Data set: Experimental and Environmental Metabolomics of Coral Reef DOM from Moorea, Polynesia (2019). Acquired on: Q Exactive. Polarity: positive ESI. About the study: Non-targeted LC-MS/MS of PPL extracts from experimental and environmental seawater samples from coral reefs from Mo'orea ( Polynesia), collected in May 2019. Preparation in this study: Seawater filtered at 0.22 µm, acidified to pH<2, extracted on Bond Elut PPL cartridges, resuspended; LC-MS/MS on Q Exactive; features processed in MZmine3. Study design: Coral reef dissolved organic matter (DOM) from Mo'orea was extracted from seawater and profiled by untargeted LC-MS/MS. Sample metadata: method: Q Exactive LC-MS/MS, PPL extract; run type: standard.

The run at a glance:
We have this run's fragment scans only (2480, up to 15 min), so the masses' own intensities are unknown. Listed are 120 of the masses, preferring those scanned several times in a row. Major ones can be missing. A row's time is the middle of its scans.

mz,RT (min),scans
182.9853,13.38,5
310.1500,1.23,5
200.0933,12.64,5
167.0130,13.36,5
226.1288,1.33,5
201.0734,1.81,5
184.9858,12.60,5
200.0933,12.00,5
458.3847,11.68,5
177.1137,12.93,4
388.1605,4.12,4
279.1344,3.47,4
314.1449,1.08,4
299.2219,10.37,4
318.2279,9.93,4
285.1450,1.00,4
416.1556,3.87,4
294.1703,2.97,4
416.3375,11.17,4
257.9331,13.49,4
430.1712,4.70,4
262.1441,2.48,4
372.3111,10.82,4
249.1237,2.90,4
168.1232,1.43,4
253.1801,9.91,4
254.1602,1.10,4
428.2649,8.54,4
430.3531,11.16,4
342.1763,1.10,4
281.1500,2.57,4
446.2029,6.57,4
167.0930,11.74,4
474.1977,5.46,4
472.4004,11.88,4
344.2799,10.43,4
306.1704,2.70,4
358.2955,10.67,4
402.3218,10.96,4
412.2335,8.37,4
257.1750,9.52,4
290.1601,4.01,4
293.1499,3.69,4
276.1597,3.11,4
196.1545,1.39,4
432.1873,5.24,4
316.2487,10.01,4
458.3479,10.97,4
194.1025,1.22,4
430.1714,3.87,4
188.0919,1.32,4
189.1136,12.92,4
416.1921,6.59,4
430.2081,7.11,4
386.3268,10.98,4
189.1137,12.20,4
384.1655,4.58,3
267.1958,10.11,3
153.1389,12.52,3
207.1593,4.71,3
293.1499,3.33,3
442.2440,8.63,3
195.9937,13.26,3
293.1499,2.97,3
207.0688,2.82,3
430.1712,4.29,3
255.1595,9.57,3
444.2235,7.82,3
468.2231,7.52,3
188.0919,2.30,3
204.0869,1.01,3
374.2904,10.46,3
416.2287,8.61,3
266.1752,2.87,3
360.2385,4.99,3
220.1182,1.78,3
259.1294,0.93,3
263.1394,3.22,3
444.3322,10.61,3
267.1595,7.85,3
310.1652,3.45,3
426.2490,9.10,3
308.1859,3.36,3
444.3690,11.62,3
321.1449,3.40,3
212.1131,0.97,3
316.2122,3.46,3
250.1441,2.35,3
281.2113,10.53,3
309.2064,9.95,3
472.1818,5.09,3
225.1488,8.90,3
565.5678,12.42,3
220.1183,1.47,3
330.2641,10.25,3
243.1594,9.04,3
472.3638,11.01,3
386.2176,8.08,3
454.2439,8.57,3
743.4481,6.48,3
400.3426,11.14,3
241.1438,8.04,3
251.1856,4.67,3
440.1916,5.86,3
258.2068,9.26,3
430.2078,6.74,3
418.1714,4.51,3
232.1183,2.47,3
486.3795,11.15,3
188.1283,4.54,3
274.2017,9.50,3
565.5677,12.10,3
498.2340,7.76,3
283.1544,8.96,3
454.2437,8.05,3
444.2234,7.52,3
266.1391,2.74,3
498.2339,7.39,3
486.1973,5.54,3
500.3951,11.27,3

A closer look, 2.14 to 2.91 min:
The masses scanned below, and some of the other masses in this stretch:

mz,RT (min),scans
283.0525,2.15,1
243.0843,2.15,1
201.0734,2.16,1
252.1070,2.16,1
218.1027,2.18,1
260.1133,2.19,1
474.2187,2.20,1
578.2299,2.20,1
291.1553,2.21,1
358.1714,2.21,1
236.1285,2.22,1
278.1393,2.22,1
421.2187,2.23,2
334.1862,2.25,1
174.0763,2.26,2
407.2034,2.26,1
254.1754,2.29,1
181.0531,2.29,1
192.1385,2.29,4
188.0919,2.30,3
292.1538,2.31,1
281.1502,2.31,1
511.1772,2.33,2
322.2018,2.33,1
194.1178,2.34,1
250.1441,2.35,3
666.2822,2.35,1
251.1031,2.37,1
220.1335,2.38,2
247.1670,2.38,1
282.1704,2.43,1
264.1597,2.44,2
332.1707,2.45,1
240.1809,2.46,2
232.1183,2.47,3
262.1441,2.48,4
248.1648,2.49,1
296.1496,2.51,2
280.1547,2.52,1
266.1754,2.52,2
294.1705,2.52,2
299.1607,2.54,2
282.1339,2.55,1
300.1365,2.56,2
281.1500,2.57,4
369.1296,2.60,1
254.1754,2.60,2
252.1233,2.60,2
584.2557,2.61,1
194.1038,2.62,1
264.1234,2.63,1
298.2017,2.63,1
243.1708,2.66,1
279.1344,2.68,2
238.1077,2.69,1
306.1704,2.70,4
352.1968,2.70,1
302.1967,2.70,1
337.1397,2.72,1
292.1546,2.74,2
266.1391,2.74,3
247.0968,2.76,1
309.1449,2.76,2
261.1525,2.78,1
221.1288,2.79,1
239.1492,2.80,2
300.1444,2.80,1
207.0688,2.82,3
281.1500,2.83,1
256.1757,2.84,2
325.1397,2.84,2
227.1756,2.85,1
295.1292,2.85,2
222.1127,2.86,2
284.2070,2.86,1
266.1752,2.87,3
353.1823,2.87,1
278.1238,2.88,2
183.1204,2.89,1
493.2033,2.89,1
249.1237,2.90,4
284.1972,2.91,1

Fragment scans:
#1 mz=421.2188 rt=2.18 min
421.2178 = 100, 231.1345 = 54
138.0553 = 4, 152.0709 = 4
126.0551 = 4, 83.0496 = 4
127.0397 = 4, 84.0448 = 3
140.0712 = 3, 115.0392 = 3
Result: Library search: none. Candidate ion formulas, none certain: C18H33N2O9+, score 0.47. By mass alone: 152.0709 C8H10NO2+, 140.0712 C7H10NO2+, 138.0553 C7H8NO2+, 127.0397 C6H7O3+, 126.0551 C6H8NO2+, 115.0392 C5H7O3+, 84.0448 C4H6NO+, 83.0496 C5H7O+.

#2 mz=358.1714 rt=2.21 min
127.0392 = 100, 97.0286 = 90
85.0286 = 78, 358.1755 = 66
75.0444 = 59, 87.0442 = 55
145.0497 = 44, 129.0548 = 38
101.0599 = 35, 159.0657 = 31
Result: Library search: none. Formula: undetermined. By mass alone: 145.0497 C6H9O4+, 129.0548 C6H9O3+, 127.0392 C6H7O3+, 101.0599 C5H9O2+, 97.0286 C5H5O2+, 87.0442 C4H7O2+, 85.0286 C4H5O2+, 75.0444 C3H7O2+.

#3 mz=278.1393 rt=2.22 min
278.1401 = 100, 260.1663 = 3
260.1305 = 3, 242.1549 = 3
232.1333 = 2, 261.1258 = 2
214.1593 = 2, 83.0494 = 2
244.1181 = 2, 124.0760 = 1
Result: Tentative composition C15H20NO4+. Estimated probability 0.56.
Peak formulas, by exact mass:
  m/z 83.0494 C5H7O+
  m/z 124.0760 C7H10NO+
  m/z 232.1333 C14H18NO2+
  m/z 278.1401 precursor

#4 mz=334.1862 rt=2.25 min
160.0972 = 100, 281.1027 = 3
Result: Tentative composition C15H28NO7+. This scan alone may not settle the call. Estimated probability 0.79.
Peak formulas, by exact mass:
  m/z 160.0972 C7H14NO3+

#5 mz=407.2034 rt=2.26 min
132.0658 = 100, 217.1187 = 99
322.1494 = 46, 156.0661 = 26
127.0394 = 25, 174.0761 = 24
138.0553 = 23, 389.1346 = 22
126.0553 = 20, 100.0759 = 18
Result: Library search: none. Candidate ion formulas, none certain: C17H31N2O9+, score 0.19. By mass alone: 156.0661 C7H10NO3+, 138.0553 C7H8NO2+, 132.0658 C5H10NO3+, 127.0394 C6H7O3+, 126.0553 C6H8NO2+, 100.0759 C5H10NO+.

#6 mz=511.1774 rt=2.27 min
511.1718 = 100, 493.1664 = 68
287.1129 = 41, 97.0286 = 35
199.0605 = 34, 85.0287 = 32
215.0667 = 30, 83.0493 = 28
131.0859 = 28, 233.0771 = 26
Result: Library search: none. Formula: undetermined. Precursor loses H2O to 493.1664. By mass alone: 131.0859 C10H11+, 97.0286 C5H5O2+, 85.0287 C4H5O2+, 83.0493 C5H7O+.

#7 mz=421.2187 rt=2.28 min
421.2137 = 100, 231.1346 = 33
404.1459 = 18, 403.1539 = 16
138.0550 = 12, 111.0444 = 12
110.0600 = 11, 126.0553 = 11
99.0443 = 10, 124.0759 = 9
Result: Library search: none. Formula: undetermined. By mass alone: 138.0550 C7H8NO2+, 126.0553 C6H8NO2+, 124.0759 C7H10NO+, 111.0444 C6H7O2+, 110.0600 C6H8NO+, 99.0443 C5H7O2+.

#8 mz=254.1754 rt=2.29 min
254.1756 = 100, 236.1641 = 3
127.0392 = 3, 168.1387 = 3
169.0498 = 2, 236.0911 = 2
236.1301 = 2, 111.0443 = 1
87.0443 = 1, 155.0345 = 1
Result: Tentative composition C14H24NO3+. This ion alone may not settle the call. Estimated probability 0.87.
Peak formulas, by exact mass:
  m/z 87.0443 C4H7O2+
  m/z 111.0443 C6H7O2+
  m/z 127.0392 C6H7O3+
  m/z 168.1387 C10H18NO+
  m/z 236.1641 C14H22NO2+
  m/z 254.1756 precursor

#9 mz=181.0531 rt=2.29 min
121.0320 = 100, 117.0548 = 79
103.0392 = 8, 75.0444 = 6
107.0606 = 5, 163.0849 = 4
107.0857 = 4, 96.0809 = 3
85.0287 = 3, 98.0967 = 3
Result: Ion C6H13O4S+, likely [M+H]+ of C6H12O4S; structure open. Estimated probability 0.80.
Peak formulas, by exact mass:
  m/z 75.0444 C3H7O2+
  m/z 103.0392 C4H7O3+
  m/z 117.0548 C5H9O3+
  m/z 121.0320 C4H9O2S+

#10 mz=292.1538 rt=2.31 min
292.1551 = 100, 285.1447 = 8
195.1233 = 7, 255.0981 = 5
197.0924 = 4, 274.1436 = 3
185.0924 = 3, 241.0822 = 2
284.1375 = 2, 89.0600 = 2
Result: Tentative composition C16H22NO4+. This scan alone may not settle the call.

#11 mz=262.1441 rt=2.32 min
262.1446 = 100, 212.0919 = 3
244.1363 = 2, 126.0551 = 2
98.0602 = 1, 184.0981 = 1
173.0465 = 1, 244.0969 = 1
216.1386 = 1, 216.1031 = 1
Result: Tentative composition C15H20NO3+. Estimated probability 0.88.
Peak formulas, by exact mass:
  m/z 98.0602 C5H8NO+
  m/z 126.0551 C6H8NO2+
  m/z 173.0465 C10H7NO2+•
  m/z 184.0981 C9H14NO3+
  m/z 216.1031 C13H14NO2+
  m/z 216.1386 C14H18NO+
  m/z 262.1446 precursor

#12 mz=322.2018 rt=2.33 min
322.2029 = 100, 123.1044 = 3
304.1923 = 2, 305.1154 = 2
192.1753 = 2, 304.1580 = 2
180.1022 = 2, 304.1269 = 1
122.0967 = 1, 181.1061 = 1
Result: Tentative composition C18H28NO4+. Estimated probability 0.85.
Peak formulas, by exact mass:
  m/z 122.0967 C8H12N+
  m/z 180.1022 C10H14NO2+
  m/z 192.1753 C13H22N+
  m/z 322.2029 precursor

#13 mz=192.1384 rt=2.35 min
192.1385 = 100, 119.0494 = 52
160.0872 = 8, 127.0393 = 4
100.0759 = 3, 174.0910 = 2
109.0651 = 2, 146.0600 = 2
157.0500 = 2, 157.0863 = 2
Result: The ion is C12H18NO+. Estimated probability 0.98. Likely class: Benzene and substituted derivatives. This scan alone may not settle the call.
Peak formulas, by exact mass:
  m/z 100.0759 C5H10NO+
  m/z 119.0494 C8H7O+
  m/z 192.1385 precursor

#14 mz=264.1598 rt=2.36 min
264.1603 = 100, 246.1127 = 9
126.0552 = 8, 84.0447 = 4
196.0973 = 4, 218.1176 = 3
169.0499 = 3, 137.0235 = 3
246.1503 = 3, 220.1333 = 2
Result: Tentative composition C15H22NO3+. Estimated probability 0.81.
Peak formulas, by exact mass:
  m/z 84.0447 C4H6NO+
  m/z 126.0552 C6H8NO2+
  m/z 137.0235 C7H5O3+
  m/z 196.0973 C10H14NO3+
  m/z 218.1176 C13H16NO2+
  m/z 220.1333 C13H18NO2+
  m/z 264.1603 precursor

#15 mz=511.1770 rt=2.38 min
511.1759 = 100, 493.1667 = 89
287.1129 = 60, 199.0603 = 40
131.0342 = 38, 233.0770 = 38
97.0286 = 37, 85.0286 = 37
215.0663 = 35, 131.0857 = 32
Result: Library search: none. Candidate ion formulas, none certain: C19H31N2O14+, score 0.86; C21H36O10PS+, score 0.10. Under C19H31N2O14+: assigned product ions: 493.1667 C19H29N2O13+, 287.1129 C13H19O7+, 233.0770 C8H13N2O6+, 215.0663 C8H11N2O5+, 199.0603 C9H11O5+, 131.0857 C10H11+, 131.0342 C5H7O4+, 97.0286 C5H5O2+, 85.0286 C4H5O2+. Precursor loses H2O to 493.1667.

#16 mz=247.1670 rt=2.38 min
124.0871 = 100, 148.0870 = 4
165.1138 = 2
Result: Tentative composition C12H19N6+. Estimated probability 0.74.
Peak formulas, by exact mass:
  m/z 124.0871 C6H10N3+

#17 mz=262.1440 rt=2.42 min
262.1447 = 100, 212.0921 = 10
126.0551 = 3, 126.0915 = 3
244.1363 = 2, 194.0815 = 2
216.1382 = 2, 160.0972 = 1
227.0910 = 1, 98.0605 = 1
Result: Tentative composition C15H20NO3+. Estimated probability 0.75.
Peak formulas, by exact mass:
  m/z 98.0605 C5H8NO+
  m/z 126.0551 C6H8NO2+
  m/z 126.0915 C7H12NO+
  m/z 160.0972 C7H14NO3+
  m/z 194.0815 C10H12NO3+
  m/z 216.1382 C14H18NO+
  m/z 262.1447 precursor

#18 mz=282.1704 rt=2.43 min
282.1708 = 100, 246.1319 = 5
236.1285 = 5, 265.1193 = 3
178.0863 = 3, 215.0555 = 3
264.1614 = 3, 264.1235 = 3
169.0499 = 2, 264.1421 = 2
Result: Ion C15H24NO4+, likely [M+H]+ of C15H23NO4; structure open. Estimated probability 0.76.
Peak formulas, by exact mass:
  m/z 169.0499 C8H9O4+
  m/z 178.0863 C10H12NO2+
  m/z 236.1285 C13H18NO3+
  m/z 282.1708 precursor

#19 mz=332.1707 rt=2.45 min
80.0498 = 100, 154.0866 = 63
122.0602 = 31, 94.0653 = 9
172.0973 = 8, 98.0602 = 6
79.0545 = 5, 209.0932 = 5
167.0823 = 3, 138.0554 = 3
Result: Tentative composition C15H26NO7+. Estimated probability 0.55.
Peak formulas, by exact mass:
  m/z 79.0545 C6H7+
  m/z 80.0498 C5H6N+
  m/z 94.0653 C6H8N+
  m/z 98.0602 C5H8NO+
  m/z 122.0602 C7H8NO+
  m/z 154.0866 C8H12NO2+
  m/z 172.0973 C8H14NO3+

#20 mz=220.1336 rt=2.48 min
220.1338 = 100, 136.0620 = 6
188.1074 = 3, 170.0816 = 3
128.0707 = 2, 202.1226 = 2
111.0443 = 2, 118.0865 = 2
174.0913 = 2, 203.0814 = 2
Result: Tentative composition C13H18NO2+. Estimated probability 0.79.
Peak formulas, by exact mass:
  m/z 111.0443 C6H7O2+
  m/z 118.0865 C5H12NO2+
  m/z 128.0707 C6H10NO2+
  m/z 174.0913 C11H12NO+
  m/z 188.1074 C12H14NO+
  m/z 202.1226 C13H16NO+
  m/z 220.1338 precursor

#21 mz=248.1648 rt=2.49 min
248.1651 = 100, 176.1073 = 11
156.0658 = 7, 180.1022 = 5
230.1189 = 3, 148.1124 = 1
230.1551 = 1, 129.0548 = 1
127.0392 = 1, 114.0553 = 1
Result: Tentative composition C15H22NO2+. Estimated probability 0.89.
Peak formulas, by exact mass:
  m/z 114.0553 C5H8NO2+
  m/z 148.1124 C10H14N+
  m/z 176.1073 C11H14NO+
  m/z 180.1022 C10H14NO2+
  m/z 230.1551 C15H20NO+
  m/z 248.1651 precursor

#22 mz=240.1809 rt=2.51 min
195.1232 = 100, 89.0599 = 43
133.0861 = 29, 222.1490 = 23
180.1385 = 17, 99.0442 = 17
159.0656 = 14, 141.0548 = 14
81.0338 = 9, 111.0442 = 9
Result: Ion C10H26NO5+, likely [M+NH4]+ of C10H22O5; structure open. Estimated probability 0.88. Likely class: Organooxygen compounds. This scan alone may not settle the call.
Peak formulas, by exact mass:
  m/z 81.0338 C5H5O+
  m/z 89.0599 C4H9O2+
  m/z 99.0442 C5H7O2+
  m/z 111.0442 C6H7O2+
  m/z 195.1232 C8H19O5+
Structure candidates for C10H22O5 [M+NH4]+, most likely first:
  3,6,9,12-Tetraoxatetradecan-1-ol, CCOCCOCCOCCOCCO, p=0.39
  none of these, p=0.61

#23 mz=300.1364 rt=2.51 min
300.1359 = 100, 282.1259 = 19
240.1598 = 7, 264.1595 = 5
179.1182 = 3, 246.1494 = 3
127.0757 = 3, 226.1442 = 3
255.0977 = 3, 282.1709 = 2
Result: Tentative composition C15H23ClNO3+. Estimated probability 0.72.
Peak formulas, by exact mass:
  m/z 127.0757 C7H11O2+
  m/z 226.1442 C12H20NO3+
  m/z 240.1598 C13H22NO3+
  m/z 246.1494 C15H20NO2+
  m/z 264.1595 C15H22NO3+
  m/z 282.1259 C15H21ClNO2+
  m/z 300.1359 precursor

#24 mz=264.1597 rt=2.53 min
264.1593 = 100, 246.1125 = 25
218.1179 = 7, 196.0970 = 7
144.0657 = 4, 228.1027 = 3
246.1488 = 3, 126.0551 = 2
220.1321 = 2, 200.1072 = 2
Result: Tentative composition C15H22NO3+.

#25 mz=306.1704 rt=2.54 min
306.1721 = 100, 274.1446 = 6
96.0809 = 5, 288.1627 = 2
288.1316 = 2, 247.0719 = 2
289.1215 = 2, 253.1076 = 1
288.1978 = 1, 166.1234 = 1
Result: Ion C17H24NO4+, likely [M+H]+ of C17H23NO4; structure open. Estimated probability 0.77.
Peak formulas, by exact mass:
  m/z 96.0809 C6H10N+
  m/z 166.1234 C10H16NO+
  m/z 274.1446 C16H20NO3+
  m/z 306.1721 precursor
Structure candidates for C17H23NO4 [M+H]+, most likely first:
  COC1CC=C2CCN3CCCC4(O)COC(=O)C=C4C23C1, p=0.09
  COC1CC=C2CCN3CCCC4(CO)OC(=O)C=C4C23C1, p=0.04
  none of these, p=0.87

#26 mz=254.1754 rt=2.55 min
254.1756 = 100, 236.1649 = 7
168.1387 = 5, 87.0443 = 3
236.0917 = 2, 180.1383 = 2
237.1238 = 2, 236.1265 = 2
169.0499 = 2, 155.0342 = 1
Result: Tentative composition C14H24NO3+. Estimated probability 0.89.
Peak formulas, by exact mass:
  m/z 87.0443 C4H7O2+
  m/z 168.1387 C10H18NO+
  m/z 180.1383 C11H18NO+
  m/z 236.1649 C14H22NO2+
  m/z 254.1756 precursor

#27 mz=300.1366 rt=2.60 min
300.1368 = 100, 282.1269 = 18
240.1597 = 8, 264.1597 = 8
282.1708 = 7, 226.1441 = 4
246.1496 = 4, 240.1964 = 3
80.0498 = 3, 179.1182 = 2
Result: Tentative composition C15H23ClNO3+. This scan alone may not settle the call. Estimated probability 0.71.
Peak formulas, by exact mass:
  m/z 80.0498 C5H6N+
  m/z 226.1441 C12H20NO3+
  m/z 240.1597 C13H22NO3+
  m/z 246.1496 C15H20NO2+
  m/z 264.1597 C15H22NO3+
  m/z 282.1269 C15H21ClNO2+
  m/z 300.1368 precursor

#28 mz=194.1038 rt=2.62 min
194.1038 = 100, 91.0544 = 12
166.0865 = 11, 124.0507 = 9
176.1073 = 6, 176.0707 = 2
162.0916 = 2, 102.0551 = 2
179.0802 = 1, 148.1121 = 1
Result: Tentative composition C8H12N5O+. The call may need more than this one scan.

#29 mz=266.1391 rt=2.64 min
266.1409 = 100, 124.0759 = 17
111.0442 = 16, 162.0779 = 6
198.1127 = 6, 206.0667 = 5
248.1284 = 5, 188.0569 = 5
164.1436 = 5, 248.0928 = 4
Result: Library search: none. Formula: undetermined. Precursor loses H2O to 248.1284. By mass alone: 164.1436 C11H18N+, 162.0779 C7H8N5+, 124.0759 C7H10NO+, 111.0442 C6H7O2+.

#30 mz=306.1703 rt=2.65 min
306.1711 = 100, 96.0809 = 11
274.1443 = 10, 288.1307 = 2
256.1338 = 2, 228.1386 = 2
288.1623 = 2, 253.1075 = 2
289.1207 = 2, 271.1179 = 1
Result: Tentatively COC1CC=C2CCN3CCCC4(O)COC(=O)C=C4C23C1 or a related isomer (C17H23NO4, [M+H]+). Estimated probability 0.50.
Peak formulas, by exact mass:
  m/z 96.0809 C6H10N+
  m/z 228.1386 C15H18NO+
  m/z 256.1338 C16H18NO2+
  m/z 274.1443 C16H20NO3+
  m/z 306.1711 precursor
Structure candidates for C17H23NO4 [M+H]+, most likely first:
  COC1CC=C2CCN3CCCC4(O)COC(=O)C=C4C23C1, p=0.19
  none of these, p=0.81

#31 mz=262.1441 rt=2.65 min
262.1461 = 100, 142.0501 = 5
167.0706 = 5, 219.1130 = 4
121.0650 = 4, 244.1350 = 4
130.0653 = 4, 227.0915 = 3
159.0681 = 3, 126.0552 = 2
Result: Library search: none. Formula: undetermined. By mass alone: 167.0706 C9H11O3+, 142.0501 C6H8NO3+, 130.0653 C9H8N+, 126.0552 C6H8NO2+, 121.0650 C8H9O+.

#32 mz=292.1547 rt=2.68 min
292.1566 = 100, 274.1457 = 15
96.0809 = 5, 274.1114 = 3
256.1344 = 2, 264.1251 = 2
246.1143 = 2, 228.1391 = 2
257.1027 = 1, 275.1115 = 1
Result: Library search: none. Formula: undetermined. Precursor loses 2 H2O to 256.1344, CH2O2 + H2O to 228.1391. By mass alone: 96.0809 C6H10N+.

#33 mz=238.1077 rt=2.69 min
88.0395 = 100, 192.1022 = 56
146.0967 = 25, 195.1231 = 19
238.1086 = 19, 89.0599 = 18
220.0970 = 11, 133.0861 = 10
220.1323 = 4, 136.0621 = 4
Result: Tentatively 1-carboxyethylphenylalanine, CC(NC(Cc1ccccc1)C(=O)O)C(=O)O or a related isomer (C12H15NO4, [M+H]+). Estimated probability 0.55. Likely class: Carboxylic acids and derivatives.
Peak formulas, by exact mass:
  m/z 88.0395 C3H6NO2+
  m/z 89.0599 C4H9O2+
  m/z 133.0861 C6H13O3+
  m/z 146.0967 C10H12N+
  m/z 192.1022 C11H14NO2+
  m/z 220.0970 C12H14NO3+
  m/z 238.1086 precursor
Structure candidates for C12H15NO4 [M+H]+, most likely first:
  1-carboxyethylphenylalanine, CC(NC(Cc1ccccc1)C(=O)O)C(=O)O, p=0.10
  none of these, p=0.90

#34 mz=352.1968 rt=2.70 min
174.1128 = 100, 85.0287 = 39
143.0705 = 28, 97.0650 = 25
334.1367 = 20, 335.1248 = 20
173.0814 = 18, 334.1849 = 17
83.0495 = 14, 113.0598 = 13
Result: Ion C15H30NO8+, likely [M+H]+ of C15H29NO8; structure open. Estimated probability 0.88.
Peak formulas, by exact mass:
  m/z 83.0495 C5H7O+
  m/z 85.0287 C4H5O2+
  m/z 97.0650 C6H9O+
  m/z 113.0598 C6H9O2+
  m/z 143.0705 C7H11O3+
  m/z 173.0814 C8H13O4+
  m/z 174.1128 C8H16NO3+

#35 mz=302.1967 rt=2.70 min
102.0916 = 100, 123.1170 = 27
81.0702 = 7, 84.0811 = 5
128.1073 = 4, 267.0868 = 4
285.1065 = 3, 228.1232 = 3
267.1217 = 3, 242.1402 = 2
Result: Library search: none. Candidate ion formulas, none certain: C15H28NO5+, score 0.74. If right, neutral C15H27NO5, [M+H]+. Under C15H28NO5+: fragments: 128.1073 C7H14NO+, 123.1170 C9H15+, 102.0916 C5H12NO+, 84.0811 C5H10N+, 81.0702 C6H9+.

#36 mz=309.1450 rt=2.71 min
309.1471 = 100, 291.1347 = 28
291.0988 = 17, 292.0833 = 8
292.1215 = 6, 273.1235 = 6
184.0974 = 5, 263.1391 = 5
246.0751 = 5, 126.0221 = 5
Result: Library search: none. Formula: undetermined. Precursor loses H2O to 291.1347, 2 H2O to 273.1235, CH2O2 to 263.1391.

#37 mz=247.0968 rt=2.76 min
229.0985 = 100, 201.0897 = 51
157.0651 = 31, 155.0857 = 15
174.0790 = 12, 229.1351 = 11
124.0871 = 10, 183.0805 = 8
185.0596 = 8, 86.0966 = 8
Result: Tentative composition C14H15O4+. May be an in-source fragment.

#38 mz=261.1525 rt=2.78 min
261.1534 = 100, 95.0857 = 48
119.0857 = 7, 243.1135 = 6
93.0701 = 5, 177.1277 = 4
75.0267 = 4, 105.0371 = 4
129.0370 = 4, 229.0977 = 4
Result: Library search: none. Candidate ion formulas, none certain: C13H25O3S+, score 0.34. By mass alone: 95.0857 C7H11+.

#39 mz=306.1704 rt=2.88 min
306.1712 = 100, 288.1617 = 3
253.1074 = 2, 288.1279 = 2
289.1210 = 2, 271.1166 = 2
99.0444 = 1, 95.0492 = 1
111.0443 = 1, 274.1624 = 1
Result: Tentative composition C17H24NO4+.

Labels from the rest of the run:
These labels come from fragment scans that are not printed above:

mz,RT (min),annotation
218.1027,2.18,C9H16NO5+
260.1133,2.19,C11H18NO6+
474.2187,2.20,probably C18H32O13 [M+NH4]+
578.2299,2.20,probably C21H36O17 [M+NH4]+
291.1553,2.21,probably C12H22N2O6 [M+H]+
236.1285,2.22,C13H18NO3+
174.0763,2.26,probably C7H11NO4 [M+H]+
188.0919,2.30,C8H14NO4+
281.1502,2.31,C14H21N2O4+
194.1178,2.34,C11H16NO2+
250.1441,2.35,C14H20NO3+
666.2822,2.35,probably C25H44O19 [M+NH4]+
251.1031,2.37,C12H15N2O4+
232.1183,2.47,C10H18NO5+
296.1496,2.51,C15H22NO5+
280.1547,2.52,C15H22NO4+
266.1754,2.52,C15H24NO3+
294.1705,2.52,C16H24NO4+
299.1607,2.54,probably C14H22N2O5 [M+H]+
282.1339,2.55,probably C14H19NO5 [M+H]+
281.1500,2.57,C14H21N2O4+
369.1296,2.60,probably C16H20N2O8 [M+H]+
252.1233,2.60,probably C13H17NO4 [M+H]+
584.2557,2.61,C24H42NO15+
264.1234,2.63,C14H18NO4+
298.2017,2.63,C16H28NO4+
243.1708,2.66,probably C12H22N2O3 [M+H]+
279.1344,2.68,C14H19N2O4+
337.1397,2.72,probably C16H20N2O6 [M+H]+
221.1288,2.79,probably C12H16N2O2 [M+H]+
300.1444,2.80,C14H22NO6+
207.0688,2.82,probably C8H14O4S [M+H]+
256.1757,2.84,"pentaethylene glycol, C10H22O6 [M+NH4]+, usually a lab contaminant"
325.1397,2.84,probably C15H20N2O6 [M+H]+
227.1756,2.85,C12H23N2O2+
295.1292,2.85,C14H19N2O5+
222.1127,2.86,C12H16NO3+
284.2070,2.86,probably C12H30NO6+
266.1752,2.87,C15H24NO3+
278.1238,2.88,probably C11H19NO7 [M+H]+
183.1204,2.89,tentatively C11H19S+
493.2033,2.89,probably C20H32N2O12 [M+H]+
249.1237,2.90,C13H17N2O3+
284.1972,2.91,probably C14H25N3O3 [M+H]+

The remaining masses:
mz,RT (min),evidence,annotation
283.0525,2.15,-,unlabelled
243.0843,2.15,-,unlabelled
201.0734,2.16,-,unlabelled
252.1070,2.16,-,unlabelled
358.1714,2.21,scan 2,unlabelled
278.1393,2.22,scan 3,tentatively C15H20NO4+
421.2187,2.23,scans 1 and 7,unlabelled
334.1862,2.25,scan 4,tentatively C15H28NO7+
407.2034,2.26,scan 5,unlabelled
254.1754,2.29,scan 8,tentatively C14H24NO3+
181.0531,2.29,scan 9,probably C6H12O4S [M+H]+
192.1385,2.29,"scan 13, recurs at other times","probably C12H18NO+ (perhaps background, or a peak's tail)"
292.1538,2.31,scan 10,tentatively C16H22NO4+
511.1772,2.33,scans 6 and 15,unlabelled
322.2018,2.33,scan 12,tentatively C18H28NO4+
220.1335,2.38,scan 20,tentatively C13H18NO2+
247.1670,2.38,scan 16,tentatively C12H19N6+
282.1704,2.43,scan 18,probably C15H23NO4 [M+H]+
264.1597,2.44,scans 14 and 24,tentatively C15H22NO3+
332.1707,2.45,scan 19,tentatively C15H26NO7+
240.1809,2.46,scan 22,probably C10H22O5 [M+NH4]+
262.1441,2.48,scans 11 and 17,tentatively C15H20NO3+
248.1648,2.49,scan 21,tentatively C15H22NO2+
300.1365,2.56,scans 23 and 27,tentatively C15H23ClNO3+
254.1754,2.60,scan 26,tentatively C14H24NO3+
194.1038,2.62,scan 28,tentatively C8H12N5O+
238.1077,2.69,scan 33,"tentatively 1-carboxyethylphenylalanine or an isomer, C12H15NO4 [M+H]+"
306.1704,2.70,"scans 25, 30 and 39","tentatively COC1CC=C2CCN3CCCC4(O)COC(=O)C=C4C23C1 or an isomer, C17H23NO4 [M+H]+"
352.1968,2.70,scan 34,probably C15H29NO8 [M+H]+
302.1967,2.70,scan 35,unlabelled
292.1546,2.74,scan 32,unlabelled
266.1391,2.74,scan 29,unlabelled
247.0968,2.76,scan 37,tentatively C14H15O4+
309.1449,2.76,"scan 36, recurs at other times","unlabelled (perhaps background, or a peak's tail)"
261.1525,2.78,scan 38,unlabelled
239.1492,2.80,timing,"probably [M+H]+ of the molecule that gives 256.1757 (pentaethylene glycol), usually a lab contaminant"
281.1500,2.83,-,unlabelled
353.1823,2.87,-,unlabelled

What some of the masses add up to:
- At 2.84 min, 2 masses probably come from one molecule, pentaethylene glycol (C10H22O6), usually a lab contaminant: 256.1757 [M+NH4]+ and 239.1492 [M+H]+.